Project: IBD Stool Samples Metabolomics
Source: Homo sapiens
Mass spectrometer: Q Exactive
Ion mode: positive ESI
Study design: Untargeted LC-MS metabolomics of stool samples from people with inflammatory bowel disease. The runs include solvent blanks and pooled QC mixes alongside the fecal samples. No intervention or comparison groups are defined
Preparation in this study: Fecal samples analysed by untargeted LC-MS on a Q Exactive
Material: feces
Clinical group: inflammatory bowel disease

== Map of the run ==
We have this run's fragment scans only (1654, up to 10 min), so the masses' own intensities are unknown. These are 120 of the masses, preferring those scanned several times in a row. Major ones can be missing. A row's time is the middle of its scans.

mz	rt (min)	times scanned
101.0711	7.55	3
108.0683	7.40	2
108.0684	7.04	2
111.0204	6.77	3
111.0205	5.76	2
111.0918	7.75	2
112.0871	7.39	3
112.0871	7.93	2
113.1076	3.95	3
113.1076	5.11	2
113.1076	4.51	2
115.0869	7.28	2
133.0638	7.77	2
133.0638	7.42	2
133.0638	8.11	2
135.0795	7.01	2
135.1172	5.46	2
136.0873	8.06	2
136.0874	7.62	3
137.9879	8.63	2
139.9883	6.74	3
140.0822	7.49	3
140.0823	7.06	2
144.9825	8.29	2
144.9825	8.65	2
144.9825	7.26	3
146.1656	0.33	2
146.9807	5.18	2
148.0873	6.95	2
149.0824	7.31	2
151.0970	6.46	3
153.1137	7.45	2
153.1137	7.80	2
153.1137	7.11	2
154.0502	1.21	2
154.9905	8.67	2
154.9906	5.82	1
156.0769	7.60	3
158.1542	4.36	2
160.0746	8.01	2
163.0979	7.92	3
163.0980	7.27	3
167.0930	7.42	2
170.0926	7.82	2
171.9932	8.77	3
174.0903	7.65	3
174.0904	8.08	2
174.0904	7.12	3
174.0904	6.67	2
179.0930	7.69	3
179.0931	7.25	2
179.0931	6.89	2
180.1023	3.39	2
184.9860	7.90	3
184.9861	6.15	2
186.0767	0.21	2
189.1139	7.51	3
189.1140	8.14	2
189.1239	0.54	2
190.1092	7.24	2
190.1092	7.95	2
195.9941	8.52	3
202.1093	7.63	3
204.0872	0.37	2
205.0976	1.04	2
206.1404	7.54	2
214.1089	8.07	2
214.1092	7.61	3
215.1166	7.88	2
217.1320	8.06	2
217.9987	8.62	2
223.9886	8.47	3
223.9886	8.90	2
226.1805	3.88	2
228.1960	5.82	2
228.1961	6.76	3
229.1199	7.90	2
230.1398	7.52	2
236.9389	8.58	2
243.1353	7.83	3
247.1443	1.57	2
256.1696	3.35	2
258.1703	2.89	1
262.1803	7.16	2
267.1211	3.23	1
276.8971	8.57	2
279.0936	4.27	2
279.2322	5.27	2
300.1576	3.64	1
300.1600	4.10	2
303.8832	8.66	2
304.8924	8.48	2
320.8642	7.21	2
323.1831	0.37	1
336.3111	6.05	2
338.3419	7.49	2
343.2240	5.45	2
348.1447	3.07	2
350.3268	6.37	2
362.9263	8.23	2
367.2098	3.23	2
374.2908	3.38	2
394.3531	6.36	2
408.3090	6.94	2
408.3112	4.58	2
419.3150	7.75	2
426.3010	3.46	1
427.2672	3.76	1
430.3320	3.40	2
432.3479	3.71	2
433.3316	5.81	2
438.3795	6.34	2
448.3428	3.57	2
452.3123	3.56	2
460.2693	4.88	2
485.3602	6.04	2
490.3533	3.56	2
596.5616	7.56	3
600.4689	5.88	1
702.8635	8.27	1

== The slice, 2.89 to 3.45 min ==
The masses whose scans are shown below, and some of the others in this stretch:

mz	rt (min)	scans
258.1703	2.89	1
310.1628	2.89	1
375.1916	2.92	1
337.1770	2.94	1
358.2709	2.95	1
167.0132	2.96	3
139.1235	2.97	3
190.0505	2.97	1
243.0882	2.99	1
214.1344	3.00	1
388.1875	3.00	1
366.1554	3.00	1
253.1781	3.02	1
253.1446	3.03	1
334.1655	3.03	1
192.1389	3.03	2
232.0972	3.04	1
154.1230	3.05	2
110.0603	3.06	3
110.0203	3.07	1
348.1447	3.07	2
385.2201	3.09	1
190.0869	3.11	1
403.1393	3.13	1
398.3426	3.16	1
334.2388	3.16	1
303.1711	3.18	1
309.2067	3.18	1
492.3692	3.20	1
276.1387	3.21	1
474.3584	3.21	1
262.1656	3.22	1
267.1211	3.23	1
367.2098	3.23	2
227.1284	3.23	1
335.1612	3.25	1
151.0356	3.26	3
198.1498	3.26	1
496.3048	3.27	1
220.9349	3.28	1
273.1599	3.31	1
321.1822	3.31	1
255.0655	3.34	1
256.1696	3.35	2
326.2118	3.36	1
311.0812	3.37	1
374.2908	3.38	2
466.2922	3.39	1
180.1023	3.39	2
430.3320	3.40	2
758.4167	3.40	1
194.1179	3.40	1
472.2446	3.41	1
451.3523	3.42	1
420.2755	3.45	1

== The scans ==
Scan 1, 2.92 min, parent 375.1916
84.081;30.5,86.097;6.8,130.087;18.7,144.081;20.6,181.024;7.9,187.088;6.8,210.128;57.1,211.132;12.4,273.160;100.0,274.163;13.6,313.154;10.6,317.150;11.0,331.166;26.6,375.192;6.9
Best ion formula, uncertain: C20H27N2O5+. Confidence 0.67.
Annotated peaks:
84.081 = C5H10N+
86.097 = C5H12N+
130.087 = C6H12NO2+
144.081 = C10H10N+
181.024 = C7H5N2O4+
187.088 = C11H11N2O+
210.128 = C15H16N+
273.160 = C16H21N2O2+
317.150 = C17H21N2O4+ (loss of C3H6O)
331.166 = C18H23N2O4+ (loss of C2H4O)
375.192 = C20H27N2O5+ precursor

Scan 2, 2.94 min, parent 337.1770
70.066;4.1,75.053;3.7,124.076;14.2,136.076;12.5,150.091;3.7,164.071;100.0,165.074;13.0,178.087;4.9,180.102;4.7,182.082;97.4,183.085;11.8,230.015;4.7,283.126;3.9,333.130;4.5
C17H25N2O5+; most likely C17H24N2O5 as [M+H]+. No structure assigned. This scan alone may not settle the call. Confidence 0.74.
Annotated peaks:
70.066 = C4H8N+
124.076 = C7H10NO+
136.076 = C8H10NO+
164.071 = C9H10NO2+
178.087 = C10H12NO2+
180.102 = C10H14NO2+
182.082 = C9H12NO3+

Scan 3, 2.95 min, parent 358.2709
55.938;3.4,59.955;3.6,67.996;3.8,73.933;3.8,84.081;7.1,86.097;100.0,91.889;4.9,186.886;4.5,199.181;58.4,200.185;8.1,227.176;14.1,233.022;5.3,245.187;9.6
C18H36N3O4+; most likely C18H35N3O4 as [M+H]+. No structure assigned. Confidence 0.97.
Ranked candidates for C18H35N3O4 [M+H]+:
Leu-leu-leu, CC(C)CC(N)C(=O)NC(CC(C)C)C(=O)NC(CC(C)C)C(=O)O 15%
Ile-Ile-Ile, CCC(C)C(N)C(=O)NC(C(=O)NC(C(=O)O)C(C)CC)C(C)CC 4%
other 81%
Annotated peaks:
84.081 = C5H10N+
86.097 = C5H12N+
199.181 = C11H23N2O+
227.176 = C12H23N2O2+
245.187 = C12H25N2O3+

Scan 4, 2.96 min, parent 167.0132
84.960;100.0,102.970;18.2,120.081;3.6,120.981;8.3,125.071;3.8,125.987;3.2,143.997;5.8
Likely inorganic or metal-containing ion. Confidence 0.80.

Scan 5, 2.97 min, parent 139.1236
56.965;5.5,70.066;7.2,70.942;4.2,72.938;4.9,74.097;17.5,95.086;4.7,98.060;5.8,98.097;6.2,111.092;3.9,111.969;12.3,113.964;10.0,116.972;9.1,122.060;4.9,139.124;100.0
Best ion formula, uncertain: C8H15N2+. This scan alone may not settle the call.

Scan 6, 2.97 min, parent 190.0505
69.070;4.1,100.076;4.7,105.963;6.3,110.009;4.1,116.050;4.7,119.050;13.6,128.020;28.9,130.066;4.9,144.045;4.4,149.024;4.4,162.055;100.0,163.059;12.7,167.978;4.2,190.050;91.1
Tentatively Kynurenic acid, O=C(O)c1cc(=O)c2ccccc2[nH]1 or a related isomer (C10H7NO3, [M+H]+). Confidence 0.52.
Ranked candidates for C10H7NO3 [M+H]+:
Kynurenic acid, O=C(O)c1cc(=O)c2ccccc2[nH]1 26%
8-hydroxy-2-quinolinecarboxylic acid, O=C(O)c1ccc2cccc(O)c2n1 5%
other 69%
Annotated peaks:
116.050 = C8H6N+ (loss of C2H2O3)
119.050 = C8H7O+ (loss of C2HNO2)
144.045 = C9H6NO+ (loss of CH2O2)
149.024 = C8H5O3+ (loss of C2H3N)
162.055 = C9H8NO2+ (loss of CO)
190.050 = C10H8NO3+ precursor

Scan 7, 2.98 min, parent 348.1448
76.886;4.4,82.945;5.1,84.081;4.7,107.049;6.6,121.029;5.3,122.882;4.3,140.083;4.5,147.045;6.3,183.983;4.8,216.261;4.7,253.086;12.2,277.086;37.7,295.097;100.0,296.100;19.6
Ion formula C18H22NO6+; adduct and structure open. Confidence 0.99.
Annotated peaks:
107.049 = C7H7O+
121.029 = C7H5O2+
147.045 = C9H7O2+
253.086 = C16H13O3+
277.086 = C18H13O3+
295.097 = C18H15O4+ (loss of 2 H2O + NH3)

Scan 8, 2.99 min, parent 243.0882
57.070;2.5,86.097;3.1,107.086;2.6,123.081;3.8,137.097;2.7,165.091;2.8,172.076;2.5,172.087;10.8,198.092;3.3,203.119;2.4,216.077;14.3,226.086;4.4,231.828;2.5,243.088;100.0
Likely lumichrome, Cc1cc2nc3[nH]c(=O)[nH]c(=O)c3nc2cc1C or a close isomer (C12H10N4O2, [M+H]+). Confidence 0.88.
Ranked candidates for C12H10N4O2 [M+H]+:
lumichrome, Cc1cc2nc3[nH]c(=O)[nH]c(=O)c3nc2cc1C 39%
Cc1cc(C)c2nc3c(=O)[nH][nH]c(=O)c3nc2c1 6%
Cc1nc2cc3c(=O)[nH][nH]c(=O)c3cc2nc1C 3%
other 52%
Annotated peaks:
172.076 = C11H10NO+ (loss of CHN3O)
172.087 = C10H10N3+ (loss of C2HNO2)
216.077 = C11H10N3O2+ (loss of HCN)
226.086 = C12H10N4O+•
243.088 = C12H11N4O2+ precursor

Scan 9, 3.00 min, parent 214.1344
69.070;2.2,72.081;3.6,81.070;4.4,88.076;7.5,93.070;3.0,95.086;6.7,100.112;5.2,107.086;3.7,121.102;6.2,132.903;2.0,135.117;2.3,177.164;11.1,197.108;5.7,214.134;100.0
Best ion formula, uncertain: C13H16N3+. This spectrum alone may not be enough to confirm it.

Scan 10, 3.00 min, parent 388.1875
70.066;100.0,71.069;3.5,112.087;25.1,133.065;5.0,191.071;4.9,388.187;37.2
Level 4: C20H25N3O5 | [M+H]+.
Annotated peaks:
70.066 = C4H8N+
112.087 = C5H10N3+
133.065 = C9H9O+
191.071 = C11H11O3+
388.187 = C20H26N3O5+ precursor

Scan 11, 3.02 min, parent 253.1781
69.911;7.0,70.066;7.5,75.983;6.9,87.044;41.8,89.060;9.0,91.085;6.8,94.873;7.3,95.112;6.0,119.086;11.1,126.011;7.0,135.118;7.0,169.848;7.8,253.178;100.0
Small ions: 119.086 C9H11+, 89.060 C4H9O2+, 87.044 C4H7O2+. Possible markers: 89.060 (polyethylene glycol unit).

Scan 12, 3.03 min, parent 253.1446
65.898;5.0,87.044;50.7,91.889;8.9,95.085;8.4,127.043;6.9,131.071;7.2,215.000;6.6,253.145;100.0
Ion formula C14H21O4+; adduct and structure open. This scan alone may not settle the call. Confidence 0.95.
Annotated peaks:
87.044 = C4H7O2+
95.085 = C7H11+
131.071 = C6H11O3+
253.145 = C14H21O4+ precursor

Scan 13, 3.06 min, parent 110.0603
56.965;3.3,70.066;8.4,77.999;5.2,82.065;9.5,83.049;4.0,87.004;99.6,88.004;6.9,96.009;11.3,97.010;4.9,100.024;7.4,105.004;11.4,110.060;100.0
Best ion formula, uncertain: C6H8NO+. Possibly formed in the source. Much of the strong signal is not assigned to this ion.

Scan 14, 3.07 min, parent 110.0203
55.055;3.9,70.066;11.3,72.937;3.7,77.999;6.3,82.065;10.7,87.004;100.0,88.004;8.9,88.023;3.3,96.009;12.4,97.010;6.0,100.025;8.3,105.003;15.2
Likely inorganic or metal-containing ion. Confidence 0.91.

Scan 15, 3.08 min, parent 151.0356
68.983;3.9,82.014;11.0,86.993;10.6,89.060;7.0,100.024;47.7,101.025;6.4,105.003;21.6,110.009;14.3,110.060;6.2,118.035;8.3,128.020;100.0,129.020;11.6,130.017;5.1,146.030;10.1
Likely magnesium adduct ion: MgC5H7N2O2+. Confidence 0.79.

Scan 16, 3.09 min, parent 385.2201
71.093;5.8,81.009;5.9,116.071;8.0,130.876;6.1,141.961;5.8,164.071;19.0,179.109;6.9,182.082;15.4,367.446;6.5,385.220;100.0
Ion formula C18H34NaO7+; adduct and structure open. Another ion of the same compound would help confirm this.

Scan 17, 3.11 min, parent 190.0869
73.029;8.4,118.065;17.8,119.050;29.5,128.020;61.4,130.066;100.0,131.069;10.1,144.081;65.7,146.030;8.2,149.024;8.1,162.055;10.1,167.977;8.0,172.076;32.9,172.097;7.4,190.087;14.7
Ion formula C11H12NO2+; adduct and structure open. Confidence 0.96.
Annotated peaks:
73.029 = C3H5O2+
118.065 = C8H8N+ (loss of C3H4O2)
119.050 = C8H7O+ (loss of C3H5NO)
130.066 = C9H8N+ (loss of C2H4O2)
144.081 = C10H10N+ (loss of CH2O2)
162.055 = C9H8NO2+ (loss of C2H4)
172.076 = C11H10NO+ (loss of H2O)
190.087 = C11H12NO2+ precursor

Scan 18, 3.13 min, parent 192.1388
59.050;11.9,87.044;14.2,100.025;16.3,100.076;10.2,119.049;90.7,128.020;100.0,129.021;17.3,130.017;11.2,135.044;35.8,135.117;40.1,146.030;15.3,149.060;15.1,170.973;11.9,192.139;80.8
Best ion formula, uncertain: C12H18NO+.

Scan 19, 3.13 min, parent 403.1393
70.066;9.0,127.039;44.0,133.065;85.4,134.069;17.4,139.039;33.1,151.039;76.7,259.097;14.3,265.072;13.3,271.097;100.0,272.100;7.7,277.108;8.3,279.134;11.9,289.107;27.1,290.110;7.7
Best ion formula, uncertain: C21H23O8+. Confidence 0.66.
Annotated peaks:
127.039 = C6H7O3+
133.065 = C9H9O+
139.039 = C7H7O3+
151.039 = C8H7O3+
259.097 = C15H15O4+
265.072 = C13H13O6+
271.097 = C16H15O4+
277.108 = C15H17O5+
289.107 = C16H17O5+

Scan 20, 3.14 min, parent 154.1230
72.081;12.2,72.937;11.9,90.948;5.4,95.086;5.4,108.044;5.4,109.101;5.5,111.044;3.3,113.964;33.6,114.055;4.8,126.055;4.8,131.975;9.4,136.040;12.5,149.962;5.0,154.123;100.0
Best ion formula, uncertain: C9H16NO+. This scan alone may not settle the call.

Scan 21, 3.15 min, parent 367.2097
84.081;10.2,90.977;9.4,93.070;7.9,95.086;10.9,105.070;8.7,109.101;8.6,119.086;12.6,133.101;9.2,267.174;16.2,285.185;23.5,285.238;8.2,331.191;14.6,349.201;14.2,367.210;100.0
Small ions: 133.101 C10H13+, 119.086 C9H11+, 109.101 C8H13+, 105.070 C8H9+, 95.086 C7H11+, 93.070 C7H9+, 84.081 C5H10N+. Possible markers: 84.081 (lysine or pipecolate immonium).

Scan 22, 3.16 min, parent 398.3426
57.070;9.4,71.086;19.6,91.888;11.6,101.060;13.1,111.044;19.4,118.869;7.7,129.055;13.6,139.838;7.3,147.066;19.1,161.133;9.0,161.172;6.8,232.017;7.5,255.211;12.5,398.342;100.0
Best ion formula, uncertain: C27H44NO+.

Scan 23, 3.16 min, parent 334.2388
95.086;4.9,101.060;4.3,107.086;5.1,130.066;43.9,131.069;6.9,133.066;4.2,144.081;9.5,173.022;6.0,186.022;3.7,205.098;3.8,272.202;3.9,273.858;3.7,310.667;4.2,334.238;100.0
Candidate ion formulas, none certain: C20H32NO3+, score 0.57. If right, neutral C20H31NO3, [M+H]+. Under C20H32NO3+: assigned product ions: 272.202 C18H26NO+, 144.081 C10H10N+, 133.066 C9H9O+, 130.066 C9H8N+, 107.086 C8H11+, 101.060 C5H9O2+, 95.086 C7H11+.

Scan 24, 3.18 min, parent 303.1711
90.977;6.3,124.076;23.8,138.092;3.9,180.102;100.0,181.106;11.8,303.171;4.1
Best ion formula, uncertain: C17H23N2O3+. Confidence 0.53.
Annotated peaks:
124.076 = C7H10NO+
180.102 = C10H14NO2+
303.171 = C17H23N2O3+ precursor

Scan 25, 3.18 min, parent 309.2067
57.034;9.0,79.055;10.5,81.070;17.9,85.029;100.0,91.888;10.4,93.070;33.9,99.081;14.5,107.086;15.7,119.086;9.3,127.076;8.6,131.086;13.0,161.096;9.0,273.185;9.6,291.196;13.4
Best ion formula, uncertain: C18H29O4+. Confidence 0.90.
Annotated peaks:
57.034 = C3H5O+
79.055 = C6H7+
81.070 = C6H9+
85.029 = C4H5O2+
93.070 = C7H9+
99.081 = C6H11O+
107.086 = C8H11+
119.086 = C9H11+
127.076 = C7H11O2+
131.086 = C10H11+
161.096 = C11H13O+
273.185 = C18H25O2+ (loss of 2 H2O)
291.196 = C18H27O3+ (loss of H2O)

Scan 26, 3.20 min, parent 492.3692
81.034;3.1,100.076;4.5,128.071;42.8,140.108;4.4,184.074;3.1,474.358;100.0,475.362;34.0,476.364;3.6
C29H50NO5+; most likely C29H49NO5 as [M+H]+. No structure assigned. Confidence 0.91.
Annotated peaks:
100.076 = C5H10NO+
128.071 = C6H10NO2+
140.108 = C8H14NO+
474.358 = C29H48NO4+ (loss of H2O)

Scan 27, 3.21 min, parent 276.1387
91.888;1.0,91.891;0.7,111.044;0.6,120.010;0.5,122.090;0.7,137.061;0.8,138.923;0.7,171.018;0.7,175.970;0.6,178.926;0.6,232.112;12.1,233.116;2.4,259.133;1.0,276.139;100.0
Best ion formula, uncertain: C19H18NO+. This scan alone may not settle the call. Confidence 0.75.
Annotated peaks:
232.112 = C17H14N+ (loss of C2H4O)
276.139 = C19H18NO+ precursor

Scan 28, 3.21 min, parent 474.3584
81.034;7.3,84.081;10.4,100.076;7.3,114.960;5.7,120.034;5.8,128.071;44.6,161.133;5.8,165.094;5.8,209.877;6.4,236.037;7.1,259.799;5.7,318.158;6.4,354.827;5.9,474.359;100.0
Elutes with scan 26, and the two masses fit one molecule, C29H49NO5, as [M+H]+ there and [M+H-H2O]+ here. So this ion is probably C29H48NO4+.
Annotated peaks:
81.034 = C5H5O+
84.081 = C5H10N+
100.076 = C5H10NO+
128.071 = C6H10NO2+
161.133 = C12H17+
474.359 = C29H48NO4+ precursor

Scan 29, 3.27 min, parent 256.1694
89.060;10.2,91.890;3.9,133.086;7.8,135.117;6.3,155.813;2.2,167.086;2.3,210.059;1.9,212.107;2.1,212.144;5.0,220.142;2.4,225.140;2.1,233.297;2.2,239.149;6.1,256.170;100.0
Best ion formula, uncertain: C17H22NO+. This scan alone may not settle the call.

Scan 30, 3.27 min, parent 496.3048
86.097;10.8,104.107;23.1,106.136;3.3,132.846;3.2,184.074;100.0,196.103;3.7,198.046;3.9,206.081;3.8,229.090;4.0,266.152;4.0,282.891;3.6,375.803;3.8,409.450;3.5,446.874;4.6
Likely the lipid PC 15:0 (C23H46NO8P, [M+H]+). Confidence 0.90.
Annotated peaks:
86.097 = C5H12N+
104.107 = C5H14NO+
184.074 = C5H15NO4P+

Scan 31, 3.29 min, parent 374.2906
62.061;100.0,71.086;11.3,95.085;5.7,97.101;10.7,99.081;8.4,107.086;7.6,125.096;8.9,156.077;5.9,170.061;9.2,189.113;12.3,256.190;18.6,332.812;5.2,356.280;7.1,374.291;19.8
C20H40NO5+; most likely C20H39NO5 as [M+H]+. No structure assigned. Confidence 0.88.
Annotated peaks:
62.061 = C2H8NO+
71.086 = C5H11+
95.085 = C7H11+
97.101 = C7H13+
99.081 = C6H11O+
107.086 = C8H11+
125.096 = C8H13O+
189.113 = C9H17O4+
356.280 = C20H38NO4+ (loss of H2O)
374.291 = C20H40NO5+ precursor

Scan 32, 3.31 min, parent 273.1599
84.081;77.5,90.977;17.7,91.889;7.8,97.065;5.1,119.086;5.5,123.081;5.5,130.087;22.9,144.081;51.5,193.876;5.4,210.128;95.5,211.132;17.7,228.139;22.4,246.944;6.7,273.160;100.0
C16H21N2O2+; most likely C16H20N2O2 as [M+H]+. No structure assigned. Confidence 0.93.
Annotated peaks:
84.081 = C5H10N+
97.065 = C6H9O+
119.086 = C9H11+
123.081 = C8H11O+
130.087 = C6H12NO2+
144.081 = C10H10N+
210.128 = C15H16N+ (loss of CH5NO2)
228.139 = C15H18NO+ (loss of CH3NO)
273.160 = C16H21N2O2+ precursor

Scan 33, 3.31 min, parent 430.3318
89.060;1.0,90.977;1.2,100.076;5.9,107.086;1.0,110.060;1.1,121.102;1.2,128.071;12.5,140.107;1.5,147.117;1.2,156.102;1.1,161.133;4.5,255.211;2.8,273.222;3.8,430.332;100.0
Best ion formula, uncertain: C27H44NO3+. Confidence 0.71.
Annotated peaks:
100.076 = C5H10NO+
107.086 = C8H11+
110.060 = C6H8NO+
121.102 = C9H13+
128.071 = C6H10NO2+
140.107 = C8H14NO+
147.117 = C11H15+
156.102 = C8H14NO2+
161.133 = C12H17+
255.211 = C19H27+
273.222 = C19H29O+
430.332 = C27H44NO3+ precursor

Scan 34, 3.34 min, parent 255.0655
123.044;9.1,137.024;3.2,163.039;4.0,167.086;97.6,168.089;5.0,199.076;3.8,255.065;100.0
Ion formula C15H11O4+; adduct and structure open. Confidence 1.00.
Annotated peaks:
123.044 = C7H7O2+
163.039 = C9H7O3+ (loss of C6H4O)
167.086 = C13H11+ (loss of C2O4)
255.065 = C15H11O4+ precursor

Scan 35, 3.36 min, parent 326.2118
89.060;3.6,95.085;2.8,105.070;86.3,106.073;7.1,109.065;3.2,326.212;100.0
Best ion formula, uncertain: C21H28NO2+. Confidence 0.68.
Annotated peaks:
105.070 = C8H9+
326.212 = C21H28NO2+ precursor

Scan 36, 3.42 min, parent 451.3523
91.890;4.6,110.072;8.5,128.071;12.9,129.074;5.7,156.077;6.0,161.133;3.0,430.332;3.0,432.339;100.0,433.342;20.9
Small ions: 156.077 C6H10N3O2+, 128.071 C6H10NO2+, 110.072 C5H8N3+.

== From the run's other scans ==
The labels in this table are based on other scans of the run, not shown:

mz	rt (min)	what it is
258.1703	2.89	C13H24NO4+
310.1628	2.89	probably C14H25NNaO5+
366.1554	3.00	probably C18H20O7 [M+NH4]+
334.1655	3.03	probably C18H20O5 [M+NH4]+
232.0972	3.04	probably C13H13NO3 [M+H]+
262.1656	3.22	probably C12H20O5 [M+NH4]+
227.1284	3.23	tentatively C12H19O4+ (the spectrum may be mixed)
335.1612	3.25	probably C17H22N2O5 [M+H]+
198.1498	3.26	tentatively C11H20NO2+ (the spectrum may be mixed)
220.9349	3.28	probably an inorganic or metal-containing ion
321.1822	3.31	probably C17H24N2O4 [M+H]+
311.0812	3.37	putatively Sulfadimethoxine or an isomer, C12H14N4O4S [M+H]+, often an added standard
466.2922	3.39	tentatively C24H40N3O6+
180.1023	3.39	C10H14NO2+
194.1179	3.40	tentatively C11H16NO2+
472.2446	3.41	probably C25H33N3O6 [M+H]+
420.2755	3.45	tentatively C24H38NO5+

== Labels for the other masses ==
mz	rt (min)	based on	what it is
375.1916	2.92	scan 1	tentatively C20H27N2O5+
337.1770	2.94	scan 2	probably C17H24N2O5 [M+H]+
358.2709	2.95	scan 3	probably C18H35N3O4 [M+H]+
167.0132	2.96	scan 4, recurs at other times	probably an inorganic or metal-containing ion (perhaps background, or a peak's tail)
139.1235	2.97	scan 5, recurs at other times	tentatively C8H15N2+ (perhaps background, or a peak's tail)
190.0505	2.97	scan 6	tentatively Kynurenic acid or an isomer, C10H7NO3 [M+H]+
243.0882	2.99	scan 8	likely lumichrome or an isomer, C12H10N4O2 [M+H]+
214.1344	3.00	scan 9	tentatively C13H16N3+
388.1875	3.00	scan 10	probably C20H25N3O5 [M+H]+
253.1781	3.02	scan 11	unlabelled
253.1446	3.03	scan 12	probably C14H21O4+
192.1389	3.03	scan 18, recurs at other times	tentatively C12H18NO+ (perhaps background, or a peak's tail)
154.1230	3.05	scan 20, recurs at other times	tentatively C9H16NO+ (perhaps background, or a peak's tail)
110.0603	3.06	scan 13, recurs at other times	tentatively C6H8NO+ (the spectrum may be mixed) (perhaps background, or a peak's tail)
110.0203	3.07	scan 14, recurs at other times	probably an inorganic or metal-containing ion (perhaps background, or a peak's tail)
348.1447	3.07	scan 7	C18H22NO6+
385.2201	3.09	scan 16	probably C18H34NaO7+
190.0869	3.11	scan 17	C11H12NO2+
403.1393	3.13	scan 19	tentatively C21H23O8+
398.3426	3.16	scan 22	tentatively C27H44NO+
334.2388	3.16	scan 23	unlabelled
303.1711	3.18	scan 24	tentatively C17H23N2O3+
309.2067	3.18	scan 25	tentatively C18H29O4+
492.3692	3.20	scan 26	probably C29H49NO5 [M+H]+
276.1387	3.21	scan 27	tentatively C19H18NO+
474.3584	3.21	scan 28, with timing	probably [M+H-H2O]+ of the molecule that gives 492.3692 (C29H49NO5)
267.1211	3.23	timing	probably [M+Na]+ of the molecule that gives 262.1656 (C12H20O5)
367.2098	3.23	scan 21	unlabelled
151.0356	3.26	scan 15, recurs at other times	probably a magnesium adduct ion (perhaps background, or a peak's tail)
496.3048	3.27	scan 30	likely PC 15:0, C23H46NO8P [M+H]+
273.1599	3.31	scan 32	probably C16H20N2O2 [M+H]+
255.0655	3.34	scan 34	C15H11O4+
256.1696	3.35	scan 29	tentatively C17H22NO+
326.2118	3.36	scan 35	tentatively C21H28NO2+
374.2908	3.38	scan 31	probably C20H39NO5 [M+H]+
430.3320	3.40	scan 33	tentatively C27H44NO3+
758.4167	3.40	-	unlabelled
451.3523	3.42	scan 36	unlabelled

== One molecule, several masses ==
- At 3.20 min, 2 masses probably come from one molecule, C29H49NO5: 492.3692 [M+H]+ and 474.3584 [M+H-H2O]+.
- At 3.22 min, 2 masses probably come from one molecule, C12H20O5: 262.1656 [M+NH4]+ and 267.1211 [M+Na]+.